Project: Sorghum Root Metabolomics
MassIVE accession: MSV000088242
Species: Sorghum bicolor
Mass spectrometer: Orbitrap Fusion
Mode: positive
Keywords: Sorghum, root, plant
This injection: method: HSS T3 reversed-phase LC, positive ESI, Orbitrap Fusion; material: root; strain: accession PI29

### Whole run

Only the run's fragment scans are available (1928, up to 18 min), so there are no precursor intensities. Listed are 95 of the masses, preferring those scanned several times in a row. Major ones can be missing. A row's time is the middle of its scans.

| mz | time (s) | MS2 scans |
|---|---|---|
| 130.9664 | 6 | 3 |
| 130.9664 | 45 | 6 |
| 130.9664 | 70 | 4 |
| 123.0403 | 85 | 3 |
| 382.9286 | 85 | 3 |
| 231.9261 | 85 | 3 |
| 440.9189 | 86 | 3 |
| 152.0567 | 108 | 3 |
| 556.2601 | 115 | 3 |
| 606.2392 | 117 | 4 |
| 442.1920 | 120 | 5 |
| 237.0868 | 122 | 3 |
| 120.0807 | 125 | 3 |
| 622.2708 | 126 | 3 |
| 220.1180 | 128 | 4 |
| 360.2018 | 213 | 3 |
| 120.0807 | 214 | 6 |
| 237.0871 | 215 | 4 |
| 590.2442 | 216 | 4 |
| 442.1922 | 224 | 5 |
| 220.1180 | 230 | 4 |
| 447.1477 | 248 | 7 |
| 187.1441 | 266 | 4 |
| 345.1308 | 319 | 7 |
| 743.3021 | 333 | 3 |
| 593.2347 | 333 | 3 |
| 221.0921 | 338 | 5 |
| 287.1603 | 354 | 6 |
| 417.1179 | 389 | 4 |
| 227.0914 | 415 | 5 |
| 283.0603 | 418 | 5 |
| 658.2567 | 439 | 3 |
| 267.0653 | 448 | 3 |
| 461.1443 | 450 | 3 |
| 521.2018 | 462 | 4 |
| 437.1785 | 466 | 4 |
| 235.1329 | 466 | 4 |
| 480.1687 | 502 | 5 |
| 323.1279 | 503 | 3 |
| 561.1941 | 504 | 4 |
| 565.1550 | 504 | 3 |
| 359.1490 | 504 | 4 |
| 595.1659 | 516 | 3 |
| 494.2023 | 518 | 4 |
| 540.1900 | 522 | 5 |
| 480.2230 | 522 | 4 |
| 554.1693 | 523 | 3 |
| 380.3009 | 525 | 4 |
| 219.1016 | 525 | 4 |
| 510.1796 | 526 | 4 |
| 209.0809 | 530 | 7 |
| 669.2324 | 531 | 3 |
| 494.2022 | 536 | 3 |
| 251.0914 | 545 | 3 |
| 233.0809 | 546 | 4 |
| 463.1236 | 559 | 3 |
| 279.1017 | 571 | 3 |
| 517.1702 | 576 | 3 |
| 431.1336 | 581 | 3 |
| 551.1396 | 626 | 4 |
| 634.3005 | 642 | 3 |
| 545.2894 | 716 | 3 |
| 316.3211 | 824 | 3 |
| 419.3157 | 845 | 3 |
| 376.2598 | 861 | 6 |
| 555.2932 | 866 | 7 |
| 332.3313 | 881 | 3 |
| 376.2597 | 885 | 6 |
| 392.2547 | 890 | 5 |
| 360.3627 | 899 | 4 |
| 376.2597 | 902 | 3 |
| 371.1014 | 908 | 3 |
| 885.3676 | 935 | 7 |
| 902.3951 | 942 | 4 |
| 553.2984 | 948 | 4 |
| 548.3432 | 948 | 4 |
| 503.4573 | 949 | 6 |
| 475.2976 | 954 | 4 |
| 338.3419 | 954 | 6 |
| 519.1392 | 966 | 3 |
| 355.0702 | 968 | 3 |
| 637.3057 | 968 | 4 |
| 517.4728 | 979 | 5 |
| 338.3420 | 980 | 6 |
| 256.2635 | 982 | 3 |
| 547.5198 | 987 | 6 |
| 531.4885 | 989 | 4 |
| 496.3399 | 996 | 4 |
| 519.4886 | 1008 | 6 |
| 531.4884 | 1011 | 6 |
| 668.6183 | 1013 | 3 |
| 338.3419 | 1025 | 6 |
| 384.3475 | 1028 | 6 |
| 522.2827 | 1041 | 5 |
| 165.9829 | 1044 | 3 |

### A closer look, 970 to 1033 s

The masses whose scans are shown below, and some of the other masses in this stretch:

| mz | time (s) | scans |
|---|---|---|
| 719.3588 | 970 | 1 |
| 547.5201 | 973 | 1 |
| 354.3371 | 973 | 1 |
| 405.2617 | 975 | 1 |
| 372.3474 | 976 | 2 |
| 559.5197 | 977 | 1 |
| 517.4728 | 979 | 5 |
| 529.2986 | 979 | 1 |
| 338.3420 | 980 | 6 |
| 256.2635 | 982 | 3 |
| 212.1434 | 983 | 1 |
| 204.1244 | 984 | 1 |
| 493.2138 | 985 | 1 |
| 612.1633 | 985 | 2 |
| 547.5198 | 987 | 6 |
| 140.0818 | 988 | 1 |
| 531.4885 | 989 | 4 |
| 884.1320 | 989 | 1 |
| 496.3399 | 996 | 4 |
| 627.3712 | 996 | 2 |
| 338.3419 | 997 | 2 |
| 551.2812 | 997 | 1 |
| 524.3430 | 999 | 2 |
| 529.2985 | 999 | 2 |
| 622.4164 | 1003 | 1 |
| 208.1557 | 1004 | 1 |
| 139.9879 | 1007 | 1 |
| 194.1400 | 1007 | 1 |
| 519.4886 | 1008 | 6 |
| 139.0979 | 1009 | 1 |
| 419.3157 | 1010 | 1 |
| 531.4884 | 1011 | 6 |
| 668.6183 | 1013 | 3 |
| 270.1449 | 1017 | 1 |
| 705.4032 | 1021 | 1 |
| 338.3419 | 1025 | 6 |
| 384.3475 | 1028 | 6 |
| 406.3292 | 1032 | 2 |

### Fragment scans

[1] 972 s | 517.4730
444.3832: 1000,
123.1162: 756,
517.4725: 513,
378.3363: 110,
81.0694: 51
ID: Level 4: C33H60N2O2 | [M+H]+.
Fragment ions: 81.0694: C6H9+ | 123.1162: C9H15+ | 378.3363: C24H44NO2+ | 444.3832: C29H50NO2+ | 517.4725: C33H61N2O2+ (precursor)

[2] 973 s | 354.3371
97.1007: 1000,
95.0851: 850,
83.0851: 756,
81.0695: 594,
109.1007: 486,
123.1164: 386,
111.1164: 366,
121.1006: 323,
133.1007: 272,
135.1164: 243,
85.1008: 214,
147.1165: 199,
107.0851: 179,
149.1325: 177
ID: The ion is C22H44NO2+. Estimated probability 0.96.
Fragment ions: 81.0695: C6H9+ | 83.0851: C6H11+ | 85.1008: C6H13+ | 95.0851: C7H11+ | 97.1007: C7H13+ | 107.0851: C8H11+ | 109.1007: C8H13+ | 111.1164: C8H15+ | 121.1006: C9H13+ | 123.1164: C9H15+ | 133.1007: C10H13+ | 135.1164: C10H15+ | 147.1165: C11H15+ | 149.1325: C11H17+

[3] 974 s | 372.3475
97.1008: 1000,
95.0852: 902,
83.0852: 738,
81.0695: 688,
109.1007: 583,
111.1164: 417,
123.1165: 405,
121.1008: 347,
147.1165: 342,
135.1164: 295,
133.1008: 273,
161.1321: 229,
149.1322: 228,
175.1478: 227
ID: The ion is C22H46NO3+. Estimated probability 1.00.
Fragment ions: 81.0695: C6H9+ | 83.0852: C6H11+ | 95.0852: C7H11+ | 97.1008: C7H13+ | 109.1007: C8H13+ | 111.1164: C8H15+ | 121.1008: C9H13+ | 123.1165: C9H15+ | 133.1008: C10H13+ | 135.1164: C10H15+ | 147.1165: C11H15+ | 149.1322: C11H17+ | 161.1321: C12H17+ | 175.1478: C13H19+

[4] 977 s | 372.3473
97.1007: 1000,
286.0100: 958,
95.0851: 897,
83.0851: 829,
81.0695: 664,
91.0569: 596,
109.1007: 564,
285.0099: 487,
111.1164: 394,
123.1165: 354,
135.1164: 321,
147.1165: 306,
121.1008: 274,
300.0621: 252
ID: The ion is C22H46NO3+. Estimated probability 0.99.
Fragment ions: 81.0695: C6H9+ | 83.0851: C6H11+ | 95.0851: C7H11+ | 97.1007: C7H13+ | 109.1007: C8H13+ | 111.1164: C8H15+ | 121.1008: C9H13+ | 123.1165: C9H15+ | 135.1164: C10H15+ | 147.1165: C11H15+

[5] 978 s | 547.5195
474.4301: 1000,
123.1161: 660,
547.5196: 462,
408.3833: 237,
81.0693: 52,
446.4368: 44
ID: Likely formula C35H66N2O2 ([M+H]+, ion C35H67N2O2+). Estimated probability 0.91.
Candidates for C35H66N2O2 [M+H]+, with the chance of each: 0.18 CCCCCCCCCCCCCCCCCCCCCCC1CC(=O)N(C2CC(C)(C)NC(C)(C)C2)C1=O (in silico) | 0.05 CCCCCCCCCCCCCCCCC(C)C(C)CC1C(=O)N(C2CC(C)(C)NC(C)(C)C2)C(=O)C1C | 0.04 CCCCCCCCCCCCCCCCCCC(C)CC1C(=O)N(C2CC(C)(C)NC(C)(C)C2)C(=O)C1C | 0.73 none of these
Fragment ions: 81.0693: C6H9+ | 123.1161: C9H15+ | 408.3833: C26H50NO2+ | 474.4301: C31H56NO2+ | 547.5196: C35H67N2O2+ (precursor)

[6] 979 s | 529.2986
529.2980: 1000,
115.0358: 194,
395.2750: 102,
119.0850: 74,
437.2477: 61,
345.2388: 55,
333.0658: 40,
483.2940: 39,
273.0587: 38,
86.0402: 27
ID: Likely formula C25H46O10 ([M+Na]+, ion C25H46NaO10+). Estimated probability 0.98.
Fragment ions: 115.0358: C3H8NaO3+ | 119.0850: C9H11+ | 273.0587: C11H13O8+ | 345.2388: C20H34NaO3+ | 395.2750: C21H40NaO5+ | 529.2980: C25H46NaO10+ (precursor)

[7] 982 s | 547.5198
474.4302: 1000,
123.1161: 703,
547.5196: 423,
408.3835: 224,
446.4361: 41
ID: The ion is C35H67N2O2+. Estimated probability 0.93.
Fragment ions: 123.1161: C9H15+ | 474.4302: C31H56NO2+ | 547.5196: C35H67N2O2+ (precursor)

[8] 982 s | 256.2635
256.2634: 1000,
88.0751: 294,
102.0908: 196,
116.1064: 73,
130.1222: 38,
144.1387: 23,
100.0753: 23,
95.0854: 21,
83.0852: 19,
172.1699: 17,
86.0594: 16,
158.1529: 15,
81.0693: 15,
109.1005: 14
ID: Formula C16H33NO, ion [M+H]+. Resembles Palmitamide (C(CC)CCCCCCCCCCCCC(N)=O) but not peak for peak; possibly an isomer. Branching and double-bond position are not determined by this spectrum.
Fragment ions: 81.0693: C6H9+ | 83.0852: C6H11+ | 86.0594: C4H8NO+ | 88.0751: C4H10NO+ | 95.0854: C7H11+ | 100.0753: C5H10NO+ | 102.0908: C5H12NO+ | 109.1005: C8H13+ | 116.1064: C6H14NO+ | 130.1222: C7H16NO+ | 144.1387: C8H18NO+ | 158.1529: C9H20NO+ | 172.1699: C10H22NO+ | 256.2634: C16H34NO+ (precursor)

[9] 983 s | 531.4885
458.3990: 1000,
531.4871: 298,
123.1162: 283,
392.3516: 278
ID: Level 4: C34H62N2O2 | [M+H]+.
Fragment ions: 123.1162: C9H15+ | 392.3516: C25H46NO2+ | 458.3990: C30H52NO2+ | 531.4871: C34H63N2O2+ (precursor)

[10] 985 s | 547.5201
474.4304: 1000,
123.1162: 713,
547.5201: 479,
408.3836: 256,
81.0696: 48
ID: The ion is C35H67N2O2+. Estimated probability 0.93.
Fragment ions: 81.0696: C6H9+ | 123.1162: C9H15+ | 474.4304: C31H56NO2+ | 547.5201: C35H67N2O2+ (precursor)

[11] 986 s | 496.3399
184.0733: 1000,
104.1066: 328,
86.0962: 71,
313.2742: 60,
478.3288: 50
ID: Level 3: LPC 16:0 | C24H50NO7P | [M+H]+.
Fragment ions: 86.0962: C5H12N+ | 104.1066: C5H14NO+ | 184.0733: C5H15NO4P+ | 478.3288: C24H49NO6P+

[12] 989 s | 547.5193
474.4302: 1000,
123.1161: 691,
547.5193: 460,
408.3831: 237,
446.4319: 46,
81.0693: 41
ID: Likely formula C35H66N2O2 ([M+H]+, ion C35H67N2O2+). Estimated probability 0.92.
Candidates for C35H66N2O2 [M+H]+, with the chance of each: 0.18 CCCCCCCCCCCCCCCCCCCCCCC1CC(=O)N(C2CC(C)(C)NC(C)(C)C2)C1=O (in silico) | 0.05 CCCCCCCCCCCCCCCCC(C)C(C)CC1C(=O)N(C2CC(C)(C)NC(C)(C)C2)C(=O)C1C | 0.04 CCCCCCCCCCCCCCCCCCC(C)CC1C(=O)N(C2CC(C)(C)NC(C)(C)C2)C(=O)C1C | 0.73 none of these
Fragment ions: 81.0693: C6H9+ | 123.1161: C9H15+ | 408.3831: C26H50NO2+ | 474.4302: C31H56NO2+ | 547.5193: C35H67N2O2+ (precursor)

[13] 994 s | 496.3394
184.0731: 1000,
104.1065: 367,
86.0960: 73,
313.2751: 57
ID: Fragments are those of a lysophosphatidylcholine. Mass fits LPC 16:0, C24H50NO7P, as [M+H]+. Branching and the place of the chain on the backbone are not determined.
Fragment ions: 86.0960: C5H12N+ | 104.1065: C5H14NO+ | 184.0731: C5H15NO4P+

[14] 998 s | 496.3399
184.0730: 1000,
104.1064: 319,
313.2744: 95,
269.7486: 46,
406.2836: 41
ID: LPC 16:0, C24H50NO7P, [M+H]+; lysophosphatidylcholine by its class-specific fragments. Branching and the place of the chain on the backbone are not determined.
Fragment ions: 104.1064: C5H14NO+ | 184.0730: C5H15NO4P+

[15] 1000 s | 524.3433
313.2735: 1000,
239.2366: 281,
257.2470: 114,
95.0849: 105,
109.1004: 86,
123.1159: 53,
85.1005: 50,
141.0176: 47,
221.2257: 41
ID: Likely formula C25H46O10 ([M+NH4]+, ion C25H50NO10+). Estimated probability 0.98.
Candidates for C25H46O10 [M+NH4]+, with the chance of each: 0.15 CCCCCCCCCCCCCCCC(=O)OCC(O)COC1OC(C(=O)O)C(O)C(O)C1O (in silico) | 0.05 CCCCCCCCCCCCCCCC(=O)OCC(CO)OC1OC(C(=O)O)C(O)C(O)C1O (in silico) | 0.80 none of these
Fragment ions: 85.1005: C6H13+ | 95.0849: C7H11+ | 109.1004: C8H13+ | 123.1159: C9H15+ | 141.0176: C6H5O4+ | 221.2257: C16H29+ | 239.2366: C16H31O+ | 257.2470: C16H33O2+ | 313.2735: C19H37O3+

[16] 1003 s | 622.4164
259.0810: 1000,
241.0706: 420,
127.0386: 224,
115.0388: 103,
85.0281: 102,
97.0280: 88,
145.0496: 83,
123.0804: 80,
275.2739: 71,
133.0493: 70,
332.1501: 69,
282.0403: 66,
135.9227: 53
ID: By mass alone: 133.0493 C5H9O4+, 127.0386 C6H7O3+, 123.0804 C8H11O+, 115.0388 C5H7O3+, 97.0280 C5H5O2+, 85.0281 C4H5O2+.

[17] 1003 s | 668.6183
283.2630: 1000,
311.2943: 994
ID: The ion is C41H82NO5+. Estimated probability 0.99.
Fragment ions: 283.2630: C18H35O2+ | 311.2943: C20H39O2+

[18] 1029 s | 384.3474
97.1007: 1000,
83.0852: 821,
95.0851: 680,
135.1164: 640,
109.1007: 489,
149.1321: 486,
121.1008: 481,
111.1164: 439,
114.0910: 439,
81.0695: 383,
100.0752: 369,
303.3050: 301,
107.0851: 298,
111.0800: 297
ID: Likely formula C23H45NO3 ([M+H]+, ion C23H46NO3+). Estimated probability 0.97. Class: Fatty Acyls.
Candidates for C23H45NO3 [M+H]+, with the chance of each: 0.13 23-amino-23-oxotricosanoic acid, NC(=O)CCCCCCCCCCCCCCCCCCCCCC(=O)O | 0.87 none of these
Fragment ions: 81.0695: C6H9+ | 83.0852: C6H11+ | 95.0851: C7H11+ | 97.1007: C7H13+ | 100.0752: C5H10NO+ | 107.0851: C8H11+ | 109.1007: C8H13+ | 111.0800: C7H11O+ | 111.1164: C8H15+ | 114.0910: C6H12NO+ | 121.1008: C9H13+ | 135.1164: C10H15+ | 149.1321: C11H17+

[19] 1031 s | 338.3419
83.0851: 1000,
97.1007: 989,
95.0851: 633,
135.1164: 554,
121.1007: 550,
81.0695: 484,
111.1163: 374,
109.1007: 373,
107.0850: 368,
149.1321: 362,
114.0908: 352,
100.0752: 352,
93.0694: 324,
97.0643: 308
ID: The ion is C22H44NO+. Estimated probability 1.00. Class: Fatty Acyls.
Fragment ions: 81.0695: C6H9+ | 83.0851: C6H11+ | 93.0694: C7H9+ | 95.0851: C7H11+ | 97.0643: C6H9O+ | 97.1007: C7H13+ | 100.0752: C5H10NO+ | 107.0850: C8H11+ | 109.1007: C8H13+ | 111.1163: C8H15+ | 114.0908: C6H12NO+ | 121.1007: C9H13+ | 135.1164: C10H15+ | 149.1321: C11H17+

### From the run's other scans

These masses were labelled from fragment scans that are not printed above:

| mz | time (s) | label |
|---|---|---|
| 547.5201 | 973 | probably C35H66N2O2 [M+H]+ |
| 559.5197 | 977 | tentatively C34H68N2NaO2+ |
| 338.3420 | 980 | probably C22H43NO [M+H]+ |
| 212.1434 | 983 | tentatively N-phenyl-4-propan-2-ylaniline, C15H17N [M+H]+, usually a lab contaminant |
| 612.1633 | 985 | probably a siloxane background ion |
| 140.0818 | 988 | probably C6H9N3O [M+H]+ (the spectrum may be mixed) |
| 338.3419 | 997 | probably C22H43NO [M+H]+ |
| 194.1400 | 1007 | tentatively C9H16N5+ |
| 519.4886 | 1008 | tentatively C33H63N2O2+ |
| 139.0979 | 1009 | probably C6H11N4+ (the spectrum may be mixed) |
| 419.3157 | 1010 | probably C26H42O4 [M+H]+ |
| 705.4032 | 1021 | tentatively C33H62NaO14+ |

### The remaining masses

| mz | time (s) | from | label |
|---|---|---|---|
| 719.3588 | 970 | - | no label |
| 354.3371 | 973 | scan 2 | C22H44NO2+ |
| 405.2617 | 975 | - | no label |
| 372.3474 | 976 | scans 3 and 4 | C22H46NO3+ |
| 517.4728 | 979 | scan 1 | probably C33H60N2O2 [M+H]+ |
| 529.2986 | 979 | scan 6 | probably C25H46O10 [M+Na]+ |
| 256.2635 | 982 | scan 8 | tentatively Palmitamide or an isomer, C16H33NO [M+H]+, usually a lab contaminant |
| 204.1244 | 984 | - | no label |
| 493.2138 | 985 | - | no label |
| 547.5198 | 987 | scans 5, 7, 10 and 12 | probably C35H66N2O2 [M+H]+ |
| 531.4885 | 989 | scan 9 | probably C34H62N2O2 [M+H]+ |
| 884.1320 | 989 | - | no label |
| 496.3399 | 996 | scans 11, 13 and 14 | LPC 16:0, C24H50NO7P [M+H]+ |
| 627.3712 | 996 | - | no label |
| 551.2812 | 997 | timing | probably [M+2Na-H]+ of the molecule that gives 524.3430 (C25H46O10) |
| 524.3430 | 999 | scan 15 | probably C25H46O10 [M+NH4]+ |
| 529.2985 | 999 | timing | probably [M+Na]+ of the molecule that gives 524.3430 (C25H46O10) |
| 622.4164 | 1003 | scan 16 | no label |
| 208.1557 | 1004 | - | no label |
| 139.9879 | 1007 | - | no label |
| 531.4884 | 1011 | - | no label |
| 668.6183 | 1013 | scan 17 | C41H82NO5+ |
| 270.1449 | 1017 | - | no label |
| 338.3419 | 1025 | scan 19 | C22H44NO+ |
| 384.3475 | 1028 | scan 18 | probably C23H45NO3 [M+H]+ |
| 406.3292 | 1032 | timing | probably [M+Na]+ of the molecule that gives 384.3475 (C23H45NO3) |

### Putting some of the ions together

- At 999 s, 3 masses probably come from one molecule, C25H46O10: 524.3430 [M+NH4]+, 529.2985 [M+Na]+ and 551.2812 [M+2Na-H]+.
- At 1028 s, 2 masses probably come from one molecule, C23H45NO3: 384.3475 [M+H]+ and 406.3292 [M+Na]+.